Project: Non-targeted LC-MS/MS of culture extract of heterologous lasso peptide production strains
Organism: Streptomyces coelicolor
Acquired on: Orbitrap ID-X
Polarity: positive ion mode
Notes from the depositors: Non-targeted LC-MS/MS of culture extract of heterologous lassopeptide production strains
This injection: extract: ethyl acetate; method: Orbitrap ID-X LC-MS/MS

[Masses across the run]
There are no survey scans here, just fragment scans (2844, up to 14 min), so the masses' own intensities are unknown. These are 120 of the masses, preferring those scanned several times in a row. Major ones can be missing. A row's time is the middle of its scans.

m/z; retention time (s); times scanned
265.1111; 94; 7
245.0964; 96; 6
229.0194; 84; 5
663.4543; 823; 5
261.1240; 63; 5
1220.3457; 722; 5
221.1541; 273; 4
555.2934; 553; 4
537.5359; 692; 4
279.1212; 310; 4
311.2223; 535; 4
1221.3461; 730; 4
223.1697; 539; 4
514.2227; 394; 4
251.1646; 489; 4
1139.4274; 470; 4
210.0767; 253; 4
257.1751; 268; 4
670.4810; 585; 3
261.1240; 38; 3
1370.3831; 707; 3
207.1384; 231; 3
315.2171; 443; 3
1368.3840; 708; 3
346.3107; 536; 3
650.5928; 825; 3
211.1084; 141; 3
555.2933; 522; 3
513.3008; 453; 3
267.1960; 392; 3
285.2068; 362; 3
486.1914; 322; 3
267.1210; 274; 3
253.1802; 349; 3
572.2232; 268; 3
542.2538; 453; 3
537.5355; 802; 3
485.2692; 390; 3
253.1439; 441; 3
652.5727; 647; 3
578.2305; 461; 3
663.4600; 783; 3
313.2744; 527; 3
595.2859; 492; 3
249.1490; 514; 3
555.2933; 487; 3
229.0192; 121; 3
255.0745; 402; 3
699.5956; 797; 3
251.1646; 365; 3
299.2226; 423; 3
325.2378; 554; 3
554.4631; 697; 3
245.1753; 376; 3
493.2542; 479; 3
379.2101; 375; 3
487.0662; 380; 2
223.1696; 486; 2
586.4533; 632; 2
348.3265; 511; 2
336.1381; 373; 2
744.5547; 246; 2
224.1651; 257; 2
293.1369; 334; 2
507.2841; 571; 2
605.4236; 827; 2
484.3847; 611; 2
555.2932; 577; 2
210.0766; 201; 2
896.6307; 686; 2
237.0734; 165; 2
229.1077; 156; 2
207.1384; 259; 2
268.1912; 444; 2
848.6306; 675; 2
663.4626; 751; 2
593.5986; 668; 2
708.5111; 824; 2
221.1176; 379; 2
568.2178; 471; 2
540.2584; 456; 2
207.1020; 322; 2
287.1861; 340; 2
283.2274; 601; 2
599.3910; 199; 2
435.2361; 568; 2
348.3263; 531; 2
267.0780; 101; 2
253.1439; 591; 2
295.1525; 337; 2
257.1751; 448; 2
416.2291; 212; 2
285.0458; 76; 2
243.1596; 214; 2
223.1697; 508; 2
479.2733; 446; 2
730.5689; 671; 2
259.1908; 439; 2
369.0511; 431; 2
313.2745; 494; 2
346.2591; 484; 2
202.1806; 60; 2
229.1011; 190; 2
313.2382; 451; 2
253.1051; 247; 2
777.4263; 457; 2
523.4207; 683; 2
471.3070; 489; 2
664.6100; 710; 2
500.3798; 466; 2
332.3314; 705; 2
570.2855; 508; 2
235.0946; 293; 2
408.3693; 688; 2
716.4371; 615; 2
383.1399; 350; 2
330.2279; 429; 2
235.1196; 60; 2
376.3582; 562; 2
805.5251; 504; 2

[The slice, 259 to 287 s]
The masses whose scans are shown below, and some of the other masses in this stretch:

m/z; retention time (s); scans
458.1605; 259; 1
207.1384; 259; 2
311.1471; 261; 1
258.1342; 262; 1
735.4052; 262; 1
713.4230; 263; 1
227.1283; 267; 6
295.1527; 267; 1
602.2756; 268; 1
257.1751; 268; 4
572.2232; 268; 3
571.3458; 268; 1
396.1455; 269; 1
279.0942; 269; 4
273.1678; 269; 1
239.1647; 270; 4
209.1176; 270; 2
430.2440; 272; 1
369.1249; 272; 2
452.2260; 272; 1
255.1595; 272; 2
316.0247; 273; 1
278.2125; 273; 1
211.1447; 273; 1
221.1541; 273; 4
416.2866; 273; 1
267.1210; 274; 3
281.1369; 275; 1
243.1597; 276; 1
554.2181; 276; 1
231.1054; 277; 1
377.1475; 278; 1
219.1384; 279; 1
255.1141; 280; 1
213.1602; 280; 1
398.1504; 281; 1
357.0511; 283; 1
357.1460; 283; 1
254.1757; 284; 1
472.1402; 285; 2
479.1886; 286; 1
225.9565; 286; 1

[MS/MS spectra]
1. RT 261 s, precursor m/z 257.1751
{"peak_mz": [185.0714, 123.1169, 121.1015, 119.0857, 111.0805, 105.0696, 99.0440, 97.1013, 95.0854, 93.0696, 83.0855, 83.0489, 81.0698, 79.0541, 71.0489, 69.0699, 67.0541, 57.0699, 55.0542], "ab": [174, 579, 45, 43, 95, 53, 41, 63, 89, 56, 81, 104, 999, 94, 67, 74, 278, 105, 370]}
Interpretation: C14H25O4+; most likely C14H24O4 as [M+H]+. No structure assigned.
Annotated peaks: 123.1169 C9H15+ loss of C5H10O4 | 121.1015 C9H13+ loss of C5H12O4 | 119.0857 C9H11+ | 111.0805 C7H11O+ loss of C7H14O3 | 105.0696 C8H9+ | 99.0440 C5H7O2+ loss of C9H18O2 | 97.1013 C7H13+ loss of C7H12O4 | 95.0854 C7H11+ loss of C7H14O4 | 93.0696 C7H9+ loss of C7H16O4 | 83.0855 C6H11+ loss of C8H14O4 | 83.0489 C5H7O+ loss of C9H18O3 | 81.0698 C6H9+ loss of C8H16O4 | 79.0541 C6H7+ loss of C8H18O4 | 71.0489 C4H7O+ loss of C10H18O3 | 69.0699 C5H9+ loss of C9H16O4 | 67.0541 C5H7+ loss of C9H18O4 | 57.0699 C4H9+ | 55.0542 C4H7+

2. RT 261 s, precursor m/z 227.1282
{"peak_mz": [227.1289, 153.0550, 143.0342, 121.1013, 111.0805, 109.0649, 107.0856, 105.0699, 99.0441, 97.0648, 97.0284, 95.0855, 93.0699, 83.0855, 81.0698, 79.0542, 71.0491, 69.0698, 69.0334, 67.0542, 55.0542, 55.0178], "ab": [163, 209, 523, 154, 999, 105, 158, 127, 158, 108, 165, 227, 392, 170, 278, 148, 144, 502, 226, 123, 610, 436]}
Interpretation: The ion is C12H19O4+.
Annotated peaks: 227.1289 C12H19O4+ (precursor) | 153.0550 C8H9O3+ loss of C4H10O | 143.0342 C6H7O4+ loss of C6H12 | 121.1013 C9H13+ loss of C3H6O4 | 111.0805 C7H11O+ loss of C5H8O3 | 109.0649 C7H9O+ loss of C5H10O3 | 107.0856 C8H11+ loss of C4H8O4 | 105.0699 C8H9+ loss of C4H10O4 | 99.0441 C5H7O2+ loss of C7H12O2 | 97.0648 C6H9O+ loss of C6H10O3 | 97.0284 C5H5O2+ loss of C7H14O2 | 95.0855 C7H11+ loss of C5H8O4 | 93.0699 C7H9+ loss of C5H10O4 | 83.0855 C6H11+ loss of C6H8O4 | 81.0698 C6H9+ loss of C6H10O4 | 79.0542 C6H7+ loss of C6H12O4 | 71.0491 C4H7O+ loss of C8H12O3 | 69.0698 C5H9+ loss of C7H10O4 | 69.0334 C4H5O+ loss of C8H14O3 | 67.0542 C5H7+ loss of C7H12O4 | 55.0542 C4H7+ loss of C8H12O4 | 55.0178 C3H3O+ loss of C9H16O3

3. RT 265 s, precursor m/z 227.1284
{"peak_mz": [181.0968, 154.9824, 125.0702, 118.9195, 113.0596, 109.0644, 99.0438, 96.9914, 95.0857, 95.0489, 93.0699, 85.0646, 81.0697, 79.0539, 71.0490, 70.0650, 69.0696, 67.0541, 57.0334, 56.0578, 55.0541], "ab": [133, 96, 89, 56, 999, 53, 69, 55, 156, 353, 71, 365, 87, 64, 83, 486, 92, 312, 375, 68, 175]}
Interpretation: Precursor loses C5H8O4 to 95.0857. Fragments with one fitting formula: 113.0596 C6H9O2+, 109.0644 C7H9O+, 99.0438 C5H7O2+, 95.0857 C7H11+, 95.0489 C6H7O+, 93.0699 C7H9+, 85.0646 C5H9O+, 81.0697 C6H9+, 79.0539 C6H7+, 71.0490 C4H7O+, 70.0650 C4H8N+, 69.0696 C5H9+, 67.0541 C5H7+, 57.0334 C3H5O+, 55.0541 C4H7+.

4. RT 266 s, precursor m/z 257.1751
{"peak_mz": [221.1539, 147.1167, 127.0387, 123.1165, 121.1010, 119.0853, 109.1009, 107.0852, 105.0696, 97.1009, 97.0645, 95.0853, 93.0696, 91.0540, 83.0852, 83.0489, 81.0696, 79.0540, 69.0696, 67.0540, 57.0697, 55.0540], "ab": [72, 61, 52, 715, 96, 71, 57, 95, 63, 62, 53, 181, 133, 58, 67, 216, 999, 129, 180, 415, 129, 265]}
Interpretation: C14H25O4+; most likely C14H24O4 as [M+H]+. No structure assigned.
Annotated peaks: 221.1539 C14H21O2+ loss of 2 H2O | 147.1167 C11H15+ | 127.0387 C6H7O3+ loss of C8H18O | 123.1165 C9H15+ loss of C5H10O4 | 121.1010 C9H13+ loss of C5H12O4 | 119.0853 C9H11+ | 109.1009 C8H13+ loss of C6H12O4 | 107.0852 C8H11+ loss of C6H14O4 | 105.0696 C8H9+ | 97.1009 C7H13+ loss of C7H12O4 | 97.0645 C6H9O+ loss of C8H16O3 | 95.0853 C7H11+ loss of C7H14O4 | 93.0696 C7H9+ loss of C7H16O4 | 91.0540 C7H7+ | 83.0852 C6H11+ loss of C8H14O4 | 83.0489 C5H7O+ loss of C9H18O3 | 81.0696 C6H9+ loss of C8H16O4 | 79.0540 C6H7+ loss of C8H18O4 | 69.0696 C5H9+ loss of C9H16O4 | 67.0540 C5H7+ loss of C9H18O4 | 57.0697 C4H9+ | 55.0540 C4H7+

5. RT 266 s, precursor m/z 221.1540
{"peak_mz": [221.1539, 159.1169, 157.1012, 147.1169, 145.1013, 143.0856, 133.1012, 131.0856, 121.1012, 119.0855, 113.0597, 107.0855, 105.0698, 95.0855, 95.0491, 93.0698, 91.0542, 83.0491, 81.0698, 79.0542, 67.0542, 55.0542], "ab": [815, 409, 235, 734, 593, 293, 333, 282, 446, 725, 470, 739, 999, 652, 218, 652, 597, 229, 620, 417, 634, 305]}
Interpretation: The ion is best explained as C14H21O2+.
Annotated peaks: 221.1539 C14H21O2+ (precursor) | 159.1169 C12H15+ loss of C2H6O2 | 157.1012 C12H13+ | 147.1169 C11H15+ loss of C3H6O2 | 145.1013 C11H13+ loss of C3H8O2 | 143.0856 C11H11+ | 133.1012 C10H13+ loss of C4H8O2 | 131.0856 C10H11+ loss of C4H10O2 | 121.1012 C9H13+ loss of C5H8O2 | 119.0855 C9H11+ loss of C5H10O2 | 113.0597 C6H9O2+ loss of C8H12 | 107.0855 C8H11+ loss of C6H10O2 | 105.0698 C8H9+ loss of C6H12O2 | 95.0855 C7H11+ loss of C7H10O2 | 95.0491 C6H7O+ loss of C8H14O | 93.0698 C7H9+ loss of C7H12O2 | 91.0542 C7H7+ loss of C7H14O2 | 83.0491 C5H7O+ loss of C9H14O | 81.0698 C6H9+ loss of C8H12O2 | 79.0542 C6H7+ loss of C8H14O2 | 67.0542 C5H7+ loss of C9H14O2 | 55.0542 C4H7+ loss of C10H14O2

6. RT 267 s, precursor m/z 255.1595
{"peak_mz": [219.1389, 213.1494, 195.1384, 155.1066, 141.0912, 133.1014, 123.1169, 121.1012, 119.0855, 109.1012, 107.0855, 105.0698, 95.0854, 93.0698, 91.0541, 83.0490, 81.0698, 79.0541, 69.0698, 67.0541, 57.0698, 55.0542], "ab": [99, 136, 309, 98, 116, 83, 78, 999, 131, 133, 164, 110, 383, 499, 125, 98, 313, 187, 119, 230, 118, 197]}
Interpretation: C14H23O4+; most likely C14H22O4 as [M+H]+. No structure assigned.
Annotated peaks: 195.1384 C12H19O2+ loss of C2H4O2 | 155.1066 C9H15O2+ loss of C5H8O2 | 141.0912 C8H13O2+ loss of C6H10O2 | 133.1014 C10H13+ loss of C4H10O4 | 123.1169 C9H15+ loss of C5H8O4 | 121.1012 C9H13+ loss of C5H10O4 | 119.0855 C9H11+ loss of C5H12O4 | 109.1012 C8H13+ loss of C6H10O4 | 107.0855 C8H11+ loss of C6H12O4 | 105.0698 C8H9+ loss of C6H14O4 | 95.0854 C7H11+ loss of C7H12O4 | 93.0698 C7H9+ loss of C7H14O4 | 91.0541 C7H7+ loss of C7H16O4 | 83.0490 C5H7O+ loss of C9H16O3 | 81.0698 C6H9+ loss of C8H14O4 | 79.0541 C6H7+ loss of C8H16O4 | 69.0698 C5H9+ loss of C9H14O4 | 67.0541 C5H7+ loss of C9H16O4 | 57.0698 C4H9+ loss of C10H14O4 | 55.0542 C4H7+

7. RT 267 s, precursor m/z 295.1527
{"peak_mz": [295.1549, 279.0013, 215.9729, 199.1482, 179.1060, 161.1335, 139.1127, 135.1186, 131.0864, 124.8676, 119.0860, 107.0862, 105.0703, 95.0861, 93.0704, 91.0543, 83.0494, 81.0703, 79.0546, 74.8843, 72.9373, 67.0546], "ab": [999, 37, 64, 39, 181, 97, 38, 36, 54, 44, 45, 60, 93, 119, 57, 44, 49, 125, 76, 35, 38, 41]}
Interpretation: Fragments with one fitting formula: 119.0860 C9H11+, 105.0703 C8H9+, 95.0861 C7H11+, 93.0704 C7H9+, 91.0543 C7H7+, 83.0494 C5H7O+, 81.0703 C6H9+, 79.0546 C6H7+, 67.0546 C5H7+.

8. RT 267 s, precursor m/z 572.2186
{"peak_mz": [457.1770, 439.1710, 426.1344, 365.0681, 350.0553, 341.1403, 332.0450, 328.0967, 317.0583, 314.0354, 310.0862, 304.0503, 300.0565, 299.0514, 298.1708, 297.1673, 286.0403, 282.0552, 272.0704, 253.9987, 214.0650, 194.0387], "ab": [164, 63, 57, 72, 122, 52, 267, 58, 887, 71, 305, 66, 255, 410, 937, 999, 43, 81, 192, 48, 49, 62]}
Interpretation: No confident match or formula.

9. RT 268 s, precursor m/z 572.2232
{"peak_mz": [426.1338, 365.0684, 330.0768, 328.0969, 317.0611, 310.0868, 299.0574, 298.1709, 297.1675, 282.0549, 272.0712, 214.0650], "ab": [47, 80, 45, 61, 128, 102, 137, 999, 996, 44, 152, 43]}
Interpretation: Tentative formulas, best first: C32H34N3O5S+ 0.10.

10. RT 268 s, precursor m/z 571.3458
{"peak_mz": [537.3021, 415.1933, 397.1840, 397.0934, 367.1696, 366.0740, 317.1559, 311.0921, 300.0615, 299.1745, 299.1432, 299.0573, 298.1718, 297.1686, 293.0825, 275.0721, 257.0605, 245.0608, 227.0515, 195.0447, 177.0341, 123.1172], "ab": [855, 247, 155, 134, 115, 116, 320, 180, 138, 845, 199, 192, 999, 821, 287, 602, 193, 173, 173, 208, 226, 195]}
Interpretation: Tentative composition C26H47N6O8+. Likely class: Carboxylic acids and derivatives. This scan alone may not settle the call.
Annotated peaks: 537.3021 C25H41N6O7+ | 415.1933 C16H27N6O7+ loss of C10H20O | 317.1559 C11H21N6O5+ | 300.0615 C14H10N3O5+ | 299.1745 C18H23N2O2+ | 299.1432 C22H19O+ | 298.1718 C9H24N5O6+ | 297.1686 C16H25O5+ | 275.0721 C7H11N6O6+ | 195.0447 C13H7O2+ | 123.1172 C9H15+

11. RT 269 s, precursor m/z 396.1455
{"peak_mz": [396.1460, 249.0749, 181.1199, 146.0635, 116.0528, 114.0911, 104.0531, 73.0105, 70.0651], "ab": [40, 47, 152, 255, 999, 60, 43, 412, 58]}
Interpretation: Fragments with one fitting formula: 114.0911 C6H12NO+, 70.0651 C4H8N+. Tentative formulas, best first: C17H27NNaO6S+ 0.14.

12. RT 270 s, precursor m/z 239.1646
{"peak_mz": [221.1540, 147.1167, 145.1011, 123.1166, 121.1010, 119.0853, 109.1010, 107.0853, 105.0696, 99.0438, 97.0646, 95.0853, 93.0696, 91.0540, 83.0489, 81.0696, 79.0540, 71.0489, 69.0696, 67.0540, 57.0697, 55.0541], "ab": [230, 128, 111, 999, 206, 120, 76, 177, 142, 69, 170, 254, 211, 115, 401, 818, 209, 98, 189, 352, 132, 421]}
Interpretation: The ion is C14H23O3+.
Annotated peaks: 221.1540 C14H21O2+ loss of H2O | 147.1167 C11H15+ loss of C3H8O3 | 145.1011 C11H13+ | 123.1166 C9H15+ loss of C5H8O3 | 121.1010 C9H13+ loss of C5H10O3 | 119.0853 C9H11+ loss of C5H12O3 | 109.1010 C8H13+ loss of C6H10O3 | 107.0853 C8H11+ loss of C6H12O3 | 105.0696 C8H9+ loss of C6H14O3 | 99.0438 C5H7O2+ loss of C9H16O | 97.0646 C6H9O+ loss of C8H14O2 | 95.0853 C7H11+ loss of C7H12O3 | 93.0696 C7H9+ loss of C7H14O3 | 91.0540 C7H7+ loss of C7H16O3 | 83.0489 C5H7O+ loss of C9H16O2 | 81.0696 C6H9+ loss of C8H14O3 | 79.0540 C6H7+ loss of C8H16O3 | 71.0489 C4H7O+ loss of C10H16O2 | 69.0696 C5H9+ loss of C9H14O3 | 67.0540 C5H7+ loss of C9H16O3 | 57.0697 C4H9+ loss of C10H14O3 | 55.0541 C4H7+ loss of C10H16O3

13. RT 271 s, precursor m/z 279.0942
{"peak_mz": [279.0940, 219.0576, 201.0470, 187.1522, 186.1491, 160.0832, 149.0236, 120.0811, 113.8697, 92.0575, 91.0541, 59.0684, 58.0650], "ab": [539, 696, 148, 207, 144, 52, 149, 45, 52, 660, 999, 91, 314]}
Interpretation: The ion is C18H16OP+. Much of the strong signal is not assigned to this ion.

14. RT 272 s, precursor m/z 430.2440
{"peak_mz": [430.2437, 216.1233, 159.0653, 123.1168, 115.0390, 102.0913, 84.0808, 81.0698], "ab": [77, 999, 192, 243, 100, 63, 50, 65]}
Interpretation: [M+H]+ of C21H35NO8, probably COC(=O)CCC(=O)OCCN1C(C)(C)CC(OC(=O)CCC(=O)OC)CC1(C)C.
Candidates for C21H35NO8 [M+H]+, with the chance of each: COC(=O)CCC(=O)OCCN1C(C)(C)CC(OC(=O)CCC(=O)OC)CC1(C)C: 78% | none of these: 22%
Annotated peaks: 430.2437 C21H36NO8+ (precursor) | 216.1233 C10H18NO4+ | 159.0653 C7H11O4+ | 123.1168 C9H15+ | 115.0390 C5H7O3+ | 102.0913 C5H12NO+ | 84.0808 C5H10N+ tetrahydropyridinium (piperidine type) | 81.0698 C6H9+

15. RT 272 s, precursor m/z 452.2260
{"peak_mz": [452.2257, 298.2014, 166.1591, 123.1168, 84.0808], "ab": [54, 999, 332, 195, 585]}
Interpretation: Appears at about the same time as scan 14, and the two masses fit one molecule, C21H35NO8, as [M+H]+ there and [M+Na]+ here. Tentatively COC(=O)CCC(=O)OCCN1C(C)(C)CC(OC(=O)CCC(=O)OC)CC1(C)C (C21H35NO8, [M+Na]+).
Candidates for C21H35NO8 [M+Na]+, with the chance of each: COC(=O)CCC(=O)OCCN1C(C)(C)CC(OC(=O)CCC(=O)OC)CC1(C)C: 52% | none of these: 48%
Annotated peaks: 452.2257 C21H35NNaO8+ (precursor) | 298.2014 C16H28NO4+ loss of C5H7NaO4 | 166.1591 C11H20N+ | 123.1168 C9H15+ | 84.0808 C5H10N+

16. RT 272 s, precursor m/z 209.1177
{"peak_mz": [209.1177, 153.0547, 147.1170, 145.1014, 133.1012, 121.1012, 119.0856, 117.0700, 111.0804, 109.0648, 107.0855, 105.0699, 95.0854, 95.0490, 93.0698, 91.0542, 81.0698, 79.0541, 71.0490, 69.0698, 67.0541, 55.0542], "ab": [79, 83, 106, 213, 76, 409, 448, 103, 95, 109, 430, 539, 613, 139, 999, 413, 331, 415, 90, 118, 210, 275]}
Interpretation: The ion is C12H17O3+.
Annotated peaks: 209.1177 C12H17O3+ (precursor) | 153.0547 C8H9O3+ loss of C4H8 | 147.1170 C11H15+ loss of CH2O3 | 145.1014 C11H13+ loss of CH2O2 + H2O | 133.1012 C10H13+ loss of C2H4O3 | 121.1012 C9H13+ loss of C3H4O3 | 119.0856 C9H11+ loss of C3H6O3 | 117.0700 C9H9+ loss of C3H8O3 | 111.0804 C7H11O+ loss of C5H6O2 | 109.0648 C7H9O+ loss of C5H8O2 | 107.0855 C8H11+ loss of C4H6O3 | 105.0699 C8H9+ loss of C4H8O3 | 95.0854 C7H11+ loss of C5H6O3 | 95.0490 C6H7O+ loss of C6H10O2 | 93.0698 C7H9+ loss of C5H8O3 | 91.0542 C7H7+ loss of C5H10O3 | 81.0698 C6H9+ loss of C6H8O3 | 79.0541 C6H7+ loss of C6H10O3 | 71.0490 C4H7O+ loss of C8H10O2 | 69.0698 C5H9+ loss of C7H8O3 | 67.0541 C5H7+ loss of C7H10O3 | 55.0542 C4H7+ loss of C8H10O3

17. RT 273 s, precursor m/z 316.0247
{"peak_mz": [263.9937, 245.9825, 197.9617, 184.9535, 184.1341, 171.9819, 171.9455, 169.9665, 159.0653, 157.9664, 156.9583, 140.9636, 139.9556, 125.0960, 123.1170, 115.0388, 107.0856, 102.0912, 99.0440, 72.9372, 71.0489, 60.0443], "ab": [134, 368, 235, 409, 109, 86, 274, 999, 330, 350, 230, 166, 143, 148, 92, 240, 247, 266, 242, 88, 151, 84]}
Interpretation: Precursor loses C6H10O4 to 169.9665. Fragments with one fitting formula: 115.0388 C5H7O3+, 107.0856 C8H11+, 102.0912 C5H12NO+, 99.0440 C5H7O2+, 71.0489 C4H7O+, 60.0443 C2H6NO+.

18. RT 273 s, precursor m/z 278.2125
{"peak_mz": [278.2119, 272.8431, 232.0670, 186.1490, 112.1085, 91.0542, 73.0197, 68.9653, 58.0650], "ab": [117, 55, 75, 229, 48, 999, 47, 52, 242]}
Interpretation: C17H28NO2+; most likely C17H28NO2 as [M]+. No structure assigned.
Candidates for C17H28NO2 [M]+, with the chance of each: C[N+](C)(CCCCCCCC(=O)O)Cc1ccccc1 (in silico): 24% | none of these: 76%
Annotated peaks: 278.2119 C17H28NO2+ (precursor) | 186.1490 C10H20NO2+ loss of C7H8 | 91.0542 C7H7+ loss of C10H21NO2 | 58.0650 C3H8N+

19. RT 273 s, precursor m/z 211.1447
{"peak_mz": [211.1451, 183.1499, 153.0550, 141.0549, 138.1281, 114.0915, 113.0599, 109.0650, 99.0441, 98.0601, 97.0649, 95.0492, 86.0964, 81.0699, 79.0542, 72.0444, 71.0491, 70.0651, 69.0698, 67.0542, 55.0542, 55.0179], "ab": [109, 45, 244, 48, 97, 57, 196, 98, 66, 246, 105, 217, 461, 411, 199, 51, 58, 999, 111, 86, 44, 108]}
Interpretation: Likely Cyclo(proline-leucine), CC(C)CC1NC(=O)C2CCCN2C1=O or a close isomer (C11H18N2O2, [M+H]+). Likely class: Carboxylic acids and derivatives.
Annotated peaks: 211.1451 C11H19N2O2+ (precursor) | 183.1499 C10H19N2O+ loss of CO | 138.1281 C9H16N+ loss of C2H3NO2 | 114.0915 C6H12NO+ loss of C5H7NO | 113.0599 C6H9O2+ loss of C5H10N2 | 109.0650 C7H9O+ loss of C4H10N2O | 99.0441 C5H7O2+ loss of C6H12N2 | 98.0601 C5H8NO+ loss of C6H11NO | 97.0649 C6H9O+ loss of C5H10N2O | 95.0492 C6H7O+ loss of C5H12N2O | 86.0964 C5H12N+ loss of C6H7NO2 | 81.0699 C6H9+ loss of C5H10N2O2 | 79.0542 C6H7+ loss of C5H12N2O2 | 72.0444 C3H6NO+ loss of C8H13NO | 71.0491 C4H7O+ loss of C7H12N2O | 70.0651 C4H8N+ loss of C7H11NO2 | 69.0698 C5H9+ loss of C6H10N2O2 | 67.0542 C5H7+ loss of C6H12N2O2 | 55.0542 C4H7+ loss of C7H12N2O2 | 55.0179 C3H3O+ loss of C8H16N2O

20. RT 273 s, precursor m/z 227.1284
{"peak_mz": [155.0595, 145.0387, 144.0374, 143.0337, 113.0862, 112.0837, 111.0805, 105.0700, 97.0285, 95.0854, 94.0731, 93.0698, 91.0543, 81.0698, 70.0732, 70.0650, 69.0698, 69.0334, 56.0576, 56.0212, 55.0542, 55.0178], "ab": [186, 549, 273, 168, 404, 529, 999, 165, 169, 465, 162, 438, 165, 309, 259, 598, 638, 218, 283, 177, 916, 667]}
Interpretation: Precursor loses C5H8O4 to 95.0854, C6H10O4 to 81.0698. Fragments with one fitting formula: 111.0805 C7H11O+, 105.0700 C8H9+, 97.0285 C5H5O2+, 95.0854 C7H11+, 93.0698 C7H9+, 91.0543 C7H7+, 81.0698 C6H9+, 70.0650 C4H8N+, 69.0698 C5H9+, 69.0334 C4H5O+, 55.0542 C4H7+, 55.0178 C3H3O+.

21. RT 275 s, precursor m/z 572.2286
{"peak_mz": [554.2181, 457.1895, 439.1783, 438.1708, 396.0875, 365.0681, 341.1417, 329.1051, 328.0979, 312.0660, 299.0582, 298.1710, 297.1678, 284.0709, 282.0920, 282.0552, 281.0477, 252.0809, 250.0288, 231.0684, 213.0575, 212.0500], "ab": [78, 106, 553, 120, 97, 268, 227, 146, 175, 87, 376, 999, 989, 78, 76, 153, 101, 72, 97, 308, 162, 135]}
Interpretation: Tentative formulas, best first: C25H38N3O10S+ 0.34.

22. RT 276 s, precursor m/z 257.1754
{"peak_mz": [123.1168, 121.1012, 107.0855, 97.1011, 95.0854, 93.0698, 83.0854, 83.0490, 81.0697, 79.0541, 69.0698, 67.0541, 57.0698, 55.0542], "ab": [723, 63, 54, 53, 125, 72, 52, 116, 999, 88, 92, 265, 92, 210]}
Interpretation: C14H25O4+; most likely C14H24O4 as [M+H]+. No structure assigned.
Annotated peaks: 123.1168 C9H15+ loss of C5H10O4 | 121.1012 C9H13+ loss of C5H12O4 | 107.0855 C8H11+ loss of C6H14O4 | 97.1011 C7H13+ loss of C7H12O4 | 95.0854 C7H11+ loss of C7H14O4 | 93.0698 C7H9+ loss of C7H16O4 | 83.0854 C6H11+ loss of C8H14O4 | 83.0490 C5H7O+ loss of C9H18O3 | 81.0697 C6H9+ loss of C8H16O4 | 79.0541 C6H7+ loss of C8H18O4 | 69.0698 C5H9+ loss of C9H16O4 | 67.0541 C5H7+ loss of C9H18O4 | 57.0698 C4H9+ | 55.0542 C4H7+

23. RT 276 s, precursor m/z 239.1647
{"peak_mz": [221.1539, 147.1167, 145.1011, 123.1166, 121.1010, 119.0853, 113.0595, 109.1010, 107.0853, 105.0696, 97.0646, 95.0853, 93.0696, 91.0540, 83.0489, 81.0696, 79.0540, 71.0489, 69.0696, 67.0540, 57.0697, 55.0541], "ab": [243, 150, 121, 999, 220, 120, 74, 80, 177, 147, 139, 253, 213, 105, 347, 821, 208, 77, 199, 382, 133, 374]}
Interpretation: The ion is C14H23O3+.
Annotated peaks: 221.1539 C14H21O2+ loss of H2O | 147.1167 C11H15+ loss of C3H8O3 | 145.1011 C11H13+ | 123.1166 C9H15+ loss of C5H8O3 | 121.1010 C9H13+ loss of C5H10O3 | 119.0853 C9H11+ loss of C5H12O3 | 113.0595 C6H9O2+ loss of C8H14O | 109.1010 C8H13+ loss of C6H10O3 | 107.0853 C8H11+ loss of C6H12O3 | 105.0696 C8H9+ loss of C6H14O3 | 97.0646 C6H9O+ loss of C8H14O2 | 95.0853 C7H11+ loss of C7H12O3 | 93.0696 C7H9+ loss of C7H14O3 | 91.0540 C7H7+ loss of C7H16O3 | 83.0489 C5H7O+ loss of C9H16O2 | 81.0696 C6H9+ loss of C8H14O3 | 79.0540 C6H7+ loss of C8H16O3 | 71.0489 C4H7O+ loss of C10H16O2 | 69.0696 C5H9+ loss of C9H14O3 | 67.0540 C5H7+ loss of C9H16O3 | 57.0697 C4H9+ loss of C10H14O3 | 55.0541 C4H7+ loss of C10H16O3

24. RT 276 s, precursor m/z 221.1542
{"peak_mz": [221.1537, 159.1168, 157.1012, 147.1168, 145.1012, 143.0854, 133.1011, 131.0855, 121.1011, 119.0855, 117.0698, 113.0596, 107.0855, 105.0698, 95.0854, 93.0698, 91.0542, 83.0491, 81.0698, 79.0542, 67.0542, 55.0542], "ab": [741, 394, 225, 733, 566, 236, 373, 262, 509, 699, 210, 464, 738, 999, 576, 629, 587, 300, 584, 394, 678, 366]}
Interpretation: The ion is C14H21O2+.
Annotated peaks: 221.1537 C14H21O2+ (precursor) | 159.1168 C12H15+ loss of C2H6O2 | 157.1012 C12H13+ | 147.1168 C11H15+ loss of C3H6O2 | 145.1012 C11H13+ loss of C3H8O2 | 143.0854 C11H11+ | 133.1011 C10H13+ loss of C4H8O2 | 131.0855 C10H11+ loss of C4H10O2 | 121.1011 C9H13+ loss of C5H8O2 | 119.0855 C9H11+ loss of C5H10O2 | 117.0698 C9H9+ loss of C5H12O2 | 113.0596 C6H9O2+ loss of C8H12 | 107.0855 C8H11+ loss of C6H10O2 | 105.0698 C8H9+ loss of C6H12O2 | 95.0854 C7H11+ loss of C7H10O2 | 93.0698 C7H9+ loss of C7H12O2 | 91.0542 C7H7+ loss of C7H14O2 | 83.0491 C5H7O+ loss of C9H14O | 81.0698 C6H9+ loss of C8H12O2 | 79.0542 C6H7+ loss of C8H14O2 | 67.0542 C5H7+ loss of C9H14O2 | 55.0542 C4H7+ loss of C10H14O2

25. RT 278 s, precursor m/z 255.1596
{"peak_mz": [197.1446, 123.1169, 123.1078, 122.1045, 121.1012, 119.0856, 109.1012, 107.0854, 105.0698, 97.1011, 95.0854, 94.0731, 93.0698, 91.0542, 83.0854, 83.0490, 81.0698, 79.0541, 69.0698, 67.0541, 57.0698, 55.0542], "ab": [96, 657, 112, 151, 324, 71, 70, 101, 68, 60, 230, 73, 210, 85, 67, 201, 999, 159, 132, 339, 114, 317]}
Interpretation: The ion is C14H23O4+.
Annotated peaks: 123.1169 C9H15+ loss of C5H8O4 | 121.1012 C9H13+ loss of C5H10O4 | 119.0856 C9H11+ loss of C5H12O4 | 109.1012 C8H13+ loss of C6H10O4 | 107.0854 C8H11+ loss of C6H12O4 | 105.0698 C8H9+ loss of C6H14O4 | 97.1011 C7H13+ loss of C7H10O4 | 95.0854 C7H11+ loss of C7H12O4 | 93.0698 C7H9+ loss of C7H14O4 | 91.0542 C7H7+ loss of C7H16O4 | 83.0854 C6H11+ loss of C8H12O4 | 83.0490 C5H7O+ loss of C9H16O3 | 81.0698 C6H9+ loss of C8H14O4 | 79.0541 C6H7+ loss of C8H16O4 | 69.0698 C5H9+ loss of C9H14O4 | 67.0541 C5H7+ loss of C9H16O4 | 57.0698 C4H9+ loss of C10H14O4 | 55.0542 C4H7+

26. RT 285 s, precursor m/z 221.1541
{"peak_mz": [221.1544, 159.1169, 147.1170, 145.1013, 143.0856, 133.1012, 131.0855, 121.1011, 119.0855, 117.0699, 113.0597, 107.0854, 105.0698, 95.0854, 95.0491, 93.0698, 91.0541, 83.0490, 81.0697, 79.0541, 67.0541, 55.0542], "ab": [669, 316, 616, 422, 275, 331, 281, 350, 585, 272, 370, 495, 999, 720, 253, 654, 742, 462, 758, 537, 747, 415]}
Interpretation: The ion is C14H21O2+.
Annotated peaks: 221.1544 C14H21O2+ (precursor) | 159.1169 C12H15+ loss of C2H6O2 | 147.1170 C11H15+ loss of C3H6O2 | 145.1013 C11H13+ loss of C3H8O2 | 143.0856 C11H11+ | 133.1012 C10H13+ loss of C4H8O2 | 131.0855 C10H11+ loss of C4H10O2 | 121.1011 C9H13+ loss of C5H8O2 | 119.0855 C9H11+ loss of C5H10O2 | 117.0699 C9H9+ loss of C5H12O2 | 113.0597 C6H9O2+ loss of C8H12 | 107.0854 C8H11+ loss of C6H10O2 | 105.0698 C8H9+ loss of C6H12O2 | 95.0854 C7H11+ loss of C7H10O2 | 95.0491 C6H7O+ loss of C8H14O | 93.0698 C7H9+ loss of C7H12O2 | 91.0541 C7H7+ loss of C7H14O2 | 83.0490 C5H7O+ loss of C9H14O | 81.0697 C6H9+ loss of C8H12O2 | 79.0541 C6H7+ loss of C8H14O2 | 67.0541 C5H7+ loss of C9H14O2 | 55.0542 C4H7+ loss of C10H14O2

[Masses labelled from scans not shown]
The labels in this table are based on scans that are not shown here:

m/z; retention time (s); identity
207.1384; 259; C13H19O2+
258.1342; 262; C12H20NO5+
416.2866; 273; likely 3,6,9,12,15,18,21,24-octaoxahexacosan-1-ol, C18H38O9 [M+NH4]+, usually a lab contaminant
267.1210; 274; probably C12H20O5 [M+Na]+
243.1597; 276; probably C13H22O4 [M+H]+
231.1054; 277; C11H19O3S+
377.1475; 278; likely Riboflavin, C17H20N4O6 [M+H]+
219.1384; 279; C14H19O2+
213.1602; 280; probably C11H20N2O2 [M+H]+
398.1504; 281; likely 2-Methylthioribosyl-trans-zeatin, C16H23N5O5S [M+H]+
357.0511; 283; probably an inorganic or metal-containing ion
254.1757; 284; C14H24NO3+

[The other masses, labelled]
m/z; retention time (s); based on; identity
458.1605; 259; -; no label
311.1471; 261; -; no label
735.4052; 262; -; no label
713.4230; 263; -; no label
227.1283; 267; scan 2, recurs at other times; C12H19O4+ (perhaps background, or a peak's tail)
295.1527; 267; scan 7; no label
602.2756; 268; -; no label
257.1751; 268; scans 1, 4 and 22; probably C14H24O4 [M+H]+
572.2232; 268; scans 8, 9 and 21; no label
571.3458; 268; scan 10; tentatively C26H47N6O8+
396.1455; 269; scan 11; no label
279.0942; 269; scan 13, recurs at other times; probably C18H16OP+ (the spectrum may be mixed) (perhaps background, or a peak's tail)
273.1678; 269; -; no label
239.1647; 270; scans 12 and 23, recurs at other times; C14H23O3+ (perhaps background, or a peak's tail)
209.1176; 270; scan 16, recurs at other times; C12H17O3+ (perhaps background, or a peak's tail)
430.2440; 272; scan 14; likely COC(=O)CCC(=O)OCCN1C(C)(C)CC(OC(=O)CCC(=O)OC)CC1(C)C, C21H35NO8 [M+H]+, usually a lab contaminant
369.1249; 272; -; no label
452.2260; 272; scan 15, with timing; probably [M+Na]+ of the molecule that gives 430.2440 (C21H35NO8), usually a lab contaminant
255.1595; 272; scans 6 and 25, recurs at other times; probably C14H22O4 [M+H]+ (perhaps background, or a peak's tail)
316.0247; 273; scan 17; no label
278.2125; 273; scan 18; probably C17H28NO2 [M]+
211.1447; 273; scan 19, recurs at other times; likely Cyclo(proline-leucine) or an isomer, C11H18N2O2 [M+H]+ (perhaps background, or a peak's tail)
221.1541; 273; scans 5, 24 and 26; C14H21O2+
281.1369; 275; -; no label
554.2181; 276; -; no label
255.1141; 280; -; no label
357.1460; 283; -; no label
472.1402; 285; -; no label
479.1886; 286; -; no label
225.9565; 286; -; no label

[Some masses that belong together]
- At 272 s, 2 masses probably come from one molecule, likely COC(=O)CCC(=O)OCCN1C(C)(C)CC(OC(=O)CCC(=O)OC)CC1(C)C (C21H35NO8), usually a lab contaminant: 430.2440 [M+H]+ and 452.2260 [M+Na]+.